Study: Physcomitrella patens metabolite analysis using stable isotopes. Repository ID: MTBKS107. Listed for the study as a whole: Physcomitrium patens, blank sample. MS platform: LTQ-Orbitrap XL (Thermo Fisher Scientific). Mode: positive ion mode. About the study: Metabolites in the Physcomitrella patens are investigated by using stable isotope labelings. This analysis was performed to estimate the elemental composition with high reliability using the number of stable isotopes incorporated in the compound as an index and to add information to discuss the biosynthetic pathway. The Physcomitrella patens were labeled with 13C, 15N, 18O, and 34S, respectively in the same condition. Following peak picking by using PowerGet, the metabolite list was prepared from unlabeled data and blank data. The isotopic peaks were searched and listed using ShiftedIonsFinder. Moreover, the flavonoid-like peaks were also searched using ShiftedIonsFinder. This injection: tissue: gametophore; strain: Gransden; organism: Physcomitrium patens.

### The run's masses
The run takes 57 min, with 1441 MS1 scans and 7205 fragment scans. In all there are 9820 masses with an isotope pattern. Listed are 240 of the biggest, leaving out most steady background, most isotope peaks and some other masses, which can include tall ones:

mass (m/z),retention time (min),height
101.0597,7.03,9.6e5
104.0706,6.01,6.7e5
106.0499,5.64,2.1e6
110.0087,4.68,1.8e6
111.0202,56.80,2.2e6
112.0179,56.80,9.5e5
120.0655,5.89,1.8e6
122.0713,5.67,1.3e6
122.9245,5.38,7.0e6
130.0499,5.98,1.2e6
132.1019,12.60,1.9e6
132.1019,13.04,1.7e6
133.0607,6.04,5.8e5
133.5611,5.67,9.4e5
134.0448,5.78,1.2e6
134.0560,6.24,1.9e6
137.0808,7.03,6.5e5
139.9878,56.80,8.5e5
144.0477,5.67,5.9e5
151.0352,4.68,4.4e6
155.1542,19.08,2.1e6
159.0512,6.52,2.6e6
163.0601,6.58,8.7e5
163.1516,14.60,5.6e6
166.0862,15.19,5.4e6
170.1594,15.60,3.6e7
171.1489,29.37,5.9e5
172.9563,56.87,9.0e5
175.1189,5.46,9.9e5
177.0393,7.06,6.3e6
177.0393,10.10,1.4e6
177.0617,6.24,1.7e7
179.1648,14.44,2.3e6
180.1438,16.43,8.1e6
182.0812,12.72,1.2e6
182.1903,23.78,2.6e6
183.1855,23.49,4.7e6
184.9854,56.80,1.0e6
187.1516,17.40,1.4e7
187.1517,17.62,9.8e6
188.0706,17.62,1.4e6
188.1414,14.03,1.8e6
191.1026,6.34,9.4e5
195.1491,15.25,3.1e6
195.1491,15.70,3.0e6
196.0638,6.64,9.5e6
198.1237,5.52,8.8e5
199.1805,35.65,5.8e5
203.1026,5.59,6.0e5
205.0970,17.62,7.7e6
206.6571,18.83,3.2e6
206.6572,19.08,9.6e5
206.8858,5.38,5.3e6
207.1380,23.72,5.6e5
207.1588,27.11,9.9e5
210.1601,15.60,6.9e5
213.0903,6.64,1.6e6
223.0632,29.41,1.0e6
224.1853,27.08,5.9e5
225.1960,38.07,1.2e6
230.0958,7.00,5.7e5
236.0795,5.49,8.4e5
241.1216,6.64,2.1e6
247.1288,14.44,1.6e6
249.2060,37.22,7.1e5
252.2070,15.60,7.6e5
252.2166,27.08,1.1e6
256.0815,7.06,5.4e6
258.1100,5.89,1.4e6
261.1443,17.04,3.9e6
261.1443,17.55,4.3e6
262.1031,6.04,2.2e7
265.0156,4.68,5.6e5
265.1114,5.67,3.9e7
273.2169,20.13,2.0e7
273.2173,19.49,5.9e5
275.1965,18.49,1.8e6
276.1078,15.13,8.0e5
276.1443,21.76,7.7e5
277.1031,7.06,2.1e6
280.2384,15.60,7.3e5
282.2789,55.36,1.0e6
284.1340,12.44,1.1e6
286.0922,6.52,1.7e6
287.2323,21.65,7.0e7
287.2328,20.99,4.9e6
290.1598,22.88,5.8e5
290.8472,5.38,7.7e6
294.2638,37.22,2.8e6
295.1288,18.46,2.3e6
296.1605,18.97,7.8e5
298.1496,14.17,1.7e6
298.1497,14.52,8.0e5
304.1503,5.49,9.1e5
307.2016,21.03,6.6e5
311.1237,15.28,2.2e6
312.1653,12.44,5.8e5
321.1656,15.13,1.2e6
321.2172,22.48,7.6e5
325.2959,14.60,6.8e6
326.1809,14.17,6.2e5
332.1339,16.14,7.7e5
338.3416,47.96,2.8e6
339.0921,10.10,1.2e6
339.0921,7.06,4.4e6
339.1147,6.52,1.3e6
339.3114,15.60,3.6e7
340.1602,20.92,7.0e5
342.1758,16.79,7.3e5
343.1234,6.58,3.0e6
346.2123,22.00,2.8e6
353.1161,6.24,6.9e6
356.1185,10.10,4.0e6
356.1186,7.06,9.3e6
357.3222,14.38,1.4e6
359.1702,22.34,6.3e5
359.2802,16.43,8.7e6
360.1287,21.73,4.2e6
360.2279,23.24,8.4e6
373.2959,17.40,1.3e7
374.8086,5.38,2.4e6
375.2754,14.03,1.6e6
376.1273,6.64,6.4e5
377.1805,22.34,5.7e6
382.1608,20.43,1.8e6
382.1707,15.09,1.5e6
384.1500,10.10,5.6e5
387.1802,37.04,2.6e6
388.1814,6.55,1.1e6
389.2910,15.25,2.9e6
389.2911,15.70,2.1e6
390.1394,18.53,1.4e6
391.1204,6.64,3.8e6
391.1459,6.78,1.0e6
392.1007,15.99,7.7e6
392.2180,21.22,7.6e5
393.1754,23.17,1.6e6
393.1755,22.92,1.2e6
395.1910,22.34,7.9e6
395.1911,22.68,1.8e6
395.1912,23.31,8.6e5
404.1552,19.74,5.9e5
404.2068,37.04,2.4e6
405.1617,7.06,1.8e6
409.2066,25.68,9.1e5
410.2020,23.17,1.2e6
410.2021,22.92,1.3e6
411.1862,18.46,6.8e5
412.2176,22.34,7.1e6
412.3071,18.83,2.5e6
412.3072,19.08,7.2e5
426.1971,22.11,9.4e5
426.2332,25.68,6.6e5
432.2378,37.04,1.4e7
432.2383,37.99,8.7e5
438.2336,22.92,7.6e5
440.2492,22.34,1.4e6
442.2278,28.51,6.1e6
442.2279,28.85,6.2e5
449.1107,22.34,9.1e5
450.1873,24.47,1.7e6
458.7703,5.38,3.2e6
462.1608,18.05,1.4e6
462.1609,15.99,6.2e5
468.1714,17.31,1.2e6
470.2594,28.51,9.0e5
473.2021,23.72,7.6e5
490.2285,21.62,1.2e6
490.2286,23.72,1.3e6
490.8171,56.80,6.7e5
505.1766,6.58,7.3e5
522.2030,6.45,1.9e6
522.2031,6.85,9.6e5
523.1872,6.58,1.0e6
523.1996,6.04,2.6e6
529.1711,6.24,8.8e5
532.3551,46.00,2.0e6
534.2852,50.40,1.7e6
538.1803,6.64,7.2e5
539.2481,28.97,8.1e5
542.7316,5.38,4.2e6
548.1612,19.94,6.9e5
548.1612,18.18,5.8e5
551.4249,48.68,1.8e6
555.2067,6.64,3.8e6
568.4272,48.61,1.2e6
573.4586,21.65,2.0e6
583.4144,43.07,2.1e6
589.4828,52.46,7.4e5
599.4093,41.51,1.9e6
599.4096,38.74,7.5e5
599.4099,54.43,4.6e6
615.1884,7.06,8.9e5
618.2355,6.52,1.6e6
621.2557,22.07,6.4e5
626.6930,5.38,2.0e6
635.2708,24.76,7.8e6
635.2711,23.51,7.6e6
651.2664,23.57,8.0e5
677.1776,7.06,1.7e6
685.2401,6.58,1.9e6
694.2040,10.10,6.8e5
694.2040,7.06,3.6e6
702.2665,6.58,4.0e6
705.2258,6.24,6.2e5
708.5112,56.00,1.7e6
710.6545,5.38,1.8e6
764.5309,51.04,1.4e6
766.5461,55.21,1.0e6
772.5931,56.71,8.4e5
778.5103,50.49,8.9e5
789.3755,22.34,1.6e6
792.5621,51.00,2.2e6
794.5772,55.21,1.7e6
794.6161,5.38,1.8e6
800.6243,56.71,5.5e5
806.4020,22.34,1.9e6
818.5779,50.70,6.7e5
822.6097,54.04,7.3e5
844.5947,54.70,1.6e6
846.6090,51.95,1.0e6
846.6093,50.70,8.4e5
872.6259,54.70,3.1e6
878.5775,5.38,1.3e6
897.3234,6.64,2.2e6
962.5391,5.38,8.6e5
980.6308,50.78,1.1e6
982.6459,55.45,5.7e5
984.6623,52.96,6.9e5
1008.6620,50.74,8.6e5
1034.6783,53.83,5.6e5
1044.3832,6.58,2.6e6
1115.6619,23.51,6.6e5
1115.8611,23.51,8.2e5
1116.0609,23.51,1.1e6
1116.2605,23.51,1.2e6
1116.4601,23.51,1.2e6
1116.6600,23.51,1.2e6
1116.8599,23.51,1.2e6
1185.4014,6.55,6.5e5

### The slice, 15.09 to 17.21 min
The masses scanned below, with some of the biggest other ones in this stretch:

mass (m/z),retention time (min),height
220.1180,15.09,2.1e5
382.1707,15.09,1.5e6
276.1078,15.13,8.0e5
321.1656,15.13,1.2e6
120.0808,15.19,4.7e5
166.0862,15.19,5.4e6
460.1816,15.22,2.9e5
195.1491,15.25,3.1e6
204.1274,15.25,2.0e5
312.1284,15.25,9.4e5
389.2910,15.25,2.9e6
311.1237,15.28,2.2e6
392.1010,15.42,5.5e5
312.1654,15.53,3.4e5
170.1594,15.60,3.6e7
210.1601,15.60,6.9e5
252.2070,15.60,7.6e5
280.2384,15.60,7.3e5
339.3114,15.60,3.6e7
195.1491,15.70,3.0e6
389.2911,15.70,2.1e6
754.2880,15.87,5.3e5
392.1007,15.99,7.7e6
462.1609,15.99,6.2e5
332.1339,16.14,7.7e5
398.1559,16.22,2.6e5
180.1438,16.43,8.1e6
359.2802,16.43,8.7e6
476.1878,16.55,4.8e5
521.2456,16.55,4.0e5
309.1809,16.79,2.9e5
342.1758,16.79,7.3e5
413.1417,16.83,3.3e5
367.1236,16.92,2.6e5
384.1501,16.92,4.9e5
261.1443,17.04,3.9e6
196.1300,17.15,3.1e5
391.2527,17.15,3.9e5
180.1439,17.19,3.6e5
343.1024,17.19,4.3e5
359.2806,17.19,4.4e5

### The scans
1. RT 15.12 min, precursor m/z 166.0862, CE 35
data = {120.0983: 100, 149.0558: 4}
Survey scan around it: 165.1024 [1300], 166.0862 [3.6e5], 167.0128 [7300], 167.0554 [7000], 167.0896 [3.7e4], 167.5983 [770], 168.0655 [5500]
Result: Ion formula probably C9H12NO2+. A better scan would help confirm this. Some main peaks are unassigned, so the spectrum may be mixed.

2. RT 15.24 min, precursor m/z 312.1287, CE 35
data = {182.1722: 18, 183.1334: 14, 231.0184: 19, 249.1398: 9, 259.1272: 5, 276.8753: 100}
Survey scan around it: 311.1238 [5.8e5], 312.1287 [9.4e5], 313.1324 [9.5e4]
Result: Ion formula probably C14H19N2O6+. The selected precursor is its M+1 isotope peak.

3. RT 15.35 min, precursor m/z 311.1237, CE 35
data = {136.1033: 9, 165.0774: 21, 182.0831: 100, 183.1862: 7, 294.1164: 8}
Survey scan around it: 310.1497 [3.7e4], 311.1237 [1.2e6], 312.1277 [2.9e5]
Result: [M+H]+ of C14H18N2O6; probably Glutamyltyrosine, NC(CCC(=O)NC(Cc1ccc(O)cc1)C(=O)O)C(=O)O or a near isomer. A better scan would help confirm this. Confidence 0.70.
Peaks:
165.0774: C6H13O5+
Chance of each structure for C14H18N2O6 [M+H]+:
Glutamyltyrosine, NC(CCC(=O)NC(Cc1ccc(O)cc1)C(=O)O)C(=O)O 0.28
alpha-Glutamyl-Tyrosine, NC(CCC(=O)O)C(=O)NC(Cc1ccc(O)cc1)C(=O)O 0.05
none of these 0.67

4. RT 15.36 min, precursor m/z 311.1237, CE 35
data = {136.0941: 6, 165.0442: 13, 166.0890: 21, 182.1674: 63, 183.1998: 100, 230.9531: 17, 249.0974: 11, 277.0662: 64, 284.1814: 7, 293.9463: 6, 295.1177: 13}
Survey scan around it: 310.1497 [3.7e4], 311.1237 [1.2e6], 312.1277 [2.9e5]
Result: Ion formula probably C14H19N2O6+. A better scan would help confirm this. Some main peaks are unassigned, so the spectrum may be mixed.

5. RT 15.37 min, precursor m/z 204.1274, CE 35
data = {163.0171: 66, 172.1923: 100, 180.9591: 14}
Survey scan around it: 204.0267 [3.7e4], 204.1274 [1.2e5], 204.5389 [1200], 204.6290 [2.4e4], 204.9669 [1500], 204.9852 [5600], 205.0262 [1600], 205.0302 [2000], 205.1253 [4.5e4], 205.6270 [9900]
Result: Reads as multiply charged ion. This ion alone may not settle the call. Confidence 0.90.

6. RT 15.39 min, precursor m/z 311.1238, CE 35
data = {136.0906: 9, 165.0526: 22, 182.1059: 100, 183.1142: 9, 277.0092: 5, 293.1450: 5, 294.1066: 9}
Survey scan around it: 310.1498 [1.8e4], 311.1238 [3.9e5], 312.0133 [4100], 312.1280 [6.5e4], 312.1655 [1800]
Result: [M+H]+ of C14H18N2O6; probably Glutamyltyrosine, NC(CCC(=O)NC(Cc1ccc(O)cc1)C(=O)O)C(=O)O or a near isomer. A better scan would help confirm this. Confidence 0.70.
Peaks:
183.1142: C9H15N2O2+
Chance of each structure for C14H18N2O6 [M+H]+:
Glutamyltyrosine, NC(CCC(=O)NC(Cc1ccc(O)cc1)C(=O)O)C(=O)O 0.28
alpha-Glutamyl-Tyrosine, NC(CCC(=O)O)C(=O)NC(Cc1ccc(O)cc1)C(=O)O 0.05
none of these 0.67

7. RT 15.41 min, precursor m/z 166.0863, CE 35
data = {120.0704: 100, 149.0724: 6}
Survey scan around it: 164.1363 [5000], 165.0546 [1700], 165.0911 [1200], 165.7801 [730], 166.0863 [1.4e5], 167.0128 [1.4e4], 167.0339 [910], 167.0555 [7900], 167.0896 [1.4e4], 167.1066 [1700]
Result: The ion is C9H12NO2+. A better scan would help confirm this. Some main peaks are unassigned, so the spectrum may be mixed.

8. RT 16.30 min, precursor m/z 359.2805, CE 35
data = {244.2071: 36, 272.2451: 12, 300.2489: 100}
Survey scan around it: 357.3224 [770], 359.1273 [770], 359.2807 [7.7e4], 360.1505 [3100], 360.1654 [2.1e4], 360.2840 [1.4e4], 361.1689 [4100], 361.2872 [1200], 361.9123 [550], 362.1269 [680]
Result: Ion formula probably C21H35N4O+. A better scan would help confirm this. Some main peaks are unassigned, so the spectrum may be mixed.

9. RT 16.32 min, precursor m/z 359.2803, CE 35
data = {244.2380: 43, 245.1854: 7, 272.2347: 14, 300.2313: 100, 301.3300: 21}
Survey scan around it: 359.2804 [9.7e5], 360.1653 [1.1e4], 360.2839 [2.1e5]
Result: Ion formula probably C21H35N4O+. A better scan would help confirm this. Confidence 0.70.
Peaks:
300.2313: C20H30NO+ loss of CH5N3
272.2347: C19H30N+ loss of C2H5N3O
244.2380: C13H30N3O+
Chance of each structure for C21H34N4O [M+H]+:
CC(=NN)C1(O)CCC2C3CCC4=CC(=NN)CCC4(C)C3CCC21C 0.30
none of these 0.70

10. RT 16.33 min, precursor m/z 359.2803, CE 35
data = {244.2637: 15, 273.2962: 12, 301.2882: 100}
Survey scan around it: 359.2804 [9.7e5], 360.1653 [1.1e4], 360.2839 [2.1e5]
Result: Ion formula probably C21H35N4O+. A better scan would help confirm this. Some main peaks are unassigned, so the spectrum may be mixed.

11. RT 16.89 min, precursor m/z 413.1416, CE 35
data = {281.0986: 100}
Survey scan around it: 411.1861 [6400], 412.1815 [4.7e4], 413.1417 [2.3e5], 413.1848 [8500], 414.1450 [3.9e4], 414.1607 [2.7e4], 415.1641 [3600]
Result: Reads as siloxane background ion. A better scan would help confirm this. Confidence 0.93.

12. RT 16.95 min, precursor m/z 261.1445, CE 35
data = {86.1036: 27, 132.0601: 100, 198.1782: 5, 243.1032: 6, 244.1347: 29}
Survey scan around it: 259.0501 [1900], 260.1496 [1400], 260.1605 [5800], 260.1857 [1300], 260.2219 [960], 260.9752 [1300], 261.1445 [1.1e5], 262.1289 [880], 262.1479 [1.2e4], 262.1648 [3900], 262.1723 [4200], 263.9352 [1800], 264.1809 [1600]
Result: The ion is C11H21N2O5+. A better scan would help confirm this. Some main peaks are unassigned, so the spectrum may be mixed.

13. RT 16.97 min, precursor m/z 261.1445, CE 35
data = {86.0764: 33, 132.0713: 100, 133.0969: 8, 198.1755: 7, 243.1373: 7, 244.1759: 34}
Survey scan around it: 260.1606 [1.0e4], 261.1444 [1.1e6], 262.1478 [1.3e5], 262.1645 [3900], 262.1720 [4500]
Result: The ion is C11H21N2O5+. A better scan would help confirm this. Some main peaks are unassigned, so the spectrum may be mixed.

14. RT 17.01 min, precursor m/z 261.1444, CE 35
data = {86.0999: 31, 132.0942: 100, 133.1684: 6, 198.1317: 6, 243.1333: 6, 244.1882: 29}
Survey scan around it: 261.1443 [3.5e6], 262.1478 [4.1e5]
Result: Likely formula C11H20N2O5 ([M+H]+, ion C11H21N2O5+). A better scan would help confirm this. Confidence 0.89.
Peaks:
243.1333: C11H19N2O4+ loss of H2O
Chance of each structure for C11H20N2O5 [M+H]+:
gamma-Glutamylleucine, CC(C)CC(NC(=O)CCC(N)C(=O)O)C(=O)O 0.10
none of these 0.90

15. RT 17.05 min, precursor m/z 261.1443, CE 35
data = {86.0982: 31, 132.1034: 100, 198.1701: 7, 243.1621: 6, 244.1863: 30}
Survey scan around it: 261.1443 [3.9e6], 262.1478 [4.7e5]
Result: Likely formula C11H20N2O5 ([M+H]+, ion C11H21N2O5+). Confidence 0.91. Likely class: Carboxylic acids and derivatives.
Peaks:
132.1034: C6H14NO2+
Chance of each structure for C11H20N2O5 [M+H]+:
gamma-Glutamylleucine, CC(C)CC(NC(=O)CCC(N)C(=O)O)C(=O)O 0.12
none of these 0.88

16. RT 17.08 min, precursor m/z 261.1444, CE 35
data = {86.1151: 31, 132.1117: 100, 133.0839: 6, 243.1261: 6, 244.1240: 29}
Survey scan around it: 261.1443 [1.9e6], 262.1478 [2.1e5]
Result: The ion is C11H21N2O5+. A better scan would help confirm this.

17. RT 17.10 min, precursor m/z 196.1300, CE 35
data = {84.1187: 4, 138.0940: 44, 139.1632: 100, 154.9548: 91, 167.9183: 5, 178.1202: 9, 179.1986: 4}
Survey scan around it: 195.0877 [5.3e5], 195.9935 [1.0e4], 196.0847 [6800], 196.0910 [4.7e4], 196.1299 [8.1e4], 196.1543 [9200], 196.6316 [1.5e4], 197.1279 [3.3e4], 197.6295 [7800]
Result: Reads as multiply charged ion. This ion alone may not settle the call. Confidence 0.90. The spectrum may be mixed.

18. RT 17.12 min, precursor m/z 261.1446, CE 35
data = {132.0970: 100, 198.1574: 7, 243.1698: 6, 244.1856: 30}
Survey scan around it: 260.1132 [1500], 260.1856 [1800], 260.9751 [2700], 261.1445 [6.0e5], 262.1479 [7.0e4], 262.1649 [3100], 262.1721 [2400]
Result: The ion is C11H21N2O5+. A better scan would help confirm this. Some main peaks are unassigned, so the spectrum may be mixed.

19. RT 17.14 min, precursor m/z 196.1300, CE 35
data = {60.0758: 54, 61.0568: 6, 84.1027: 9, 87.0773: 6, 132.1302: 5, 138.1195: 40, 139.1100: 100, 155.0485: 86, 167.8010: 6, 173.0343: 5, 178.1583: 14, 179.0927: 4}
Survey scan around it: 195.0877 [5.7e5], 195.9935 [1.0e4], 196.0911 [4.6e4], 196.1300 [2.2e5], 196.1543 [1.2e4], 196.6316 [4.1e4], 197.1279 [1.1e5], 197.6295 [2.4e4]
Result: Reads as multiply charged ion. This ion alone may not settle the call. Confidence 0.90.

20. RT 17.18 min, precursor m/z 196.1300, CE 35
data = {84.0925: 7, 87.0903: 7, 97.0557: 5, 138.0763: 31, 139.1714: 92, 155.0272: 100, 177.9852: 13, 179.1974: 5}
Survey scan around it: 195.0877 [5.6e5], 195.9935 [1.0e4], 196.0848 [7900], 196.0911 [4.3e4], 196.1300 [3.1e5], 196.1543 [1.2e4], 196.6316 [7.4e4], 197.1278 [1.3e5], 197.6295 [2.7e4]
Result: Reads as multiply charged ion. This ion alone may not settle the call. Confidence 0.90.

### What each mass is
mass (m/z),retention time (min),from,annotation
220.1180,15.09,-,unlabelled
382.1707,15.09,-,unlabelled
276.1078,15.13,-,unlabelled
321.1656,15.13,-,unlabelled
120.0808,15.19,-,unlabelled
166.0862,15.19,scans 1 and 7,tentatively C9H12NO2+ (the spectrum may be mixed)
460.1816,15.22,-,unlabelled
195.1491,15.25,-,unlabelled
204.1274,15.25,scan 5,probably a multiply charged ion
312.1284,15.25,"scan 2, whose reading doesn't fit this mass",unlabelled
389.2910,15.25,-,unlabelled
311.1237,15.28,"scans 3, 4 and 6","likely Glutamyltyrosine or an isomer, C14H18N2O6 [M+H]+"
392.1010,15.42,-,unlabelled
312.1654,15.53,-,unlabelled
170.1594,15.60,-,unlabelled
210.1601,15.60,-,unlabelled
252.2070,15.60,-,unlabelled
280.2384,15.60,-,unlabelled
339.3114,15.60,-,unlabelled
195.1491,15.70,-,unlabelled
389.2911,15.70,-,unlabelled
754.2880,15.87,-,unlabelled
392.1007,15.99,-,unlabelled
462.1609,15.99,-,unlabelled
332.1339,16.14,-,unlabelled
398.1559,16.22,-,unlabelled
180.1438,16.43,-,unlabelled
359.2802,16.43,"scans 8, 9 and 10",tentatively C21H35N4O+ (the spectrum may be mixed)
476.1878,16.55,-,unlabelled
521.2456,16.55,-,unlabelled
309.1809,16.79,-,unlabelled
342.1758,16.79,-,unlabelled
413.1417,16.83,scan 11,probably a siloxane background ion
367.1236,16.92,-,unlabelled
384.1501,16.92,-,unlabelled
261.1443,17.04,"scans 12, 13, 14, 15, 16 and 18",probably C11H20N2O5 [M+H]+
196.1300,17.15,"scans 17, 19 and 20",probably a multiply charged ion
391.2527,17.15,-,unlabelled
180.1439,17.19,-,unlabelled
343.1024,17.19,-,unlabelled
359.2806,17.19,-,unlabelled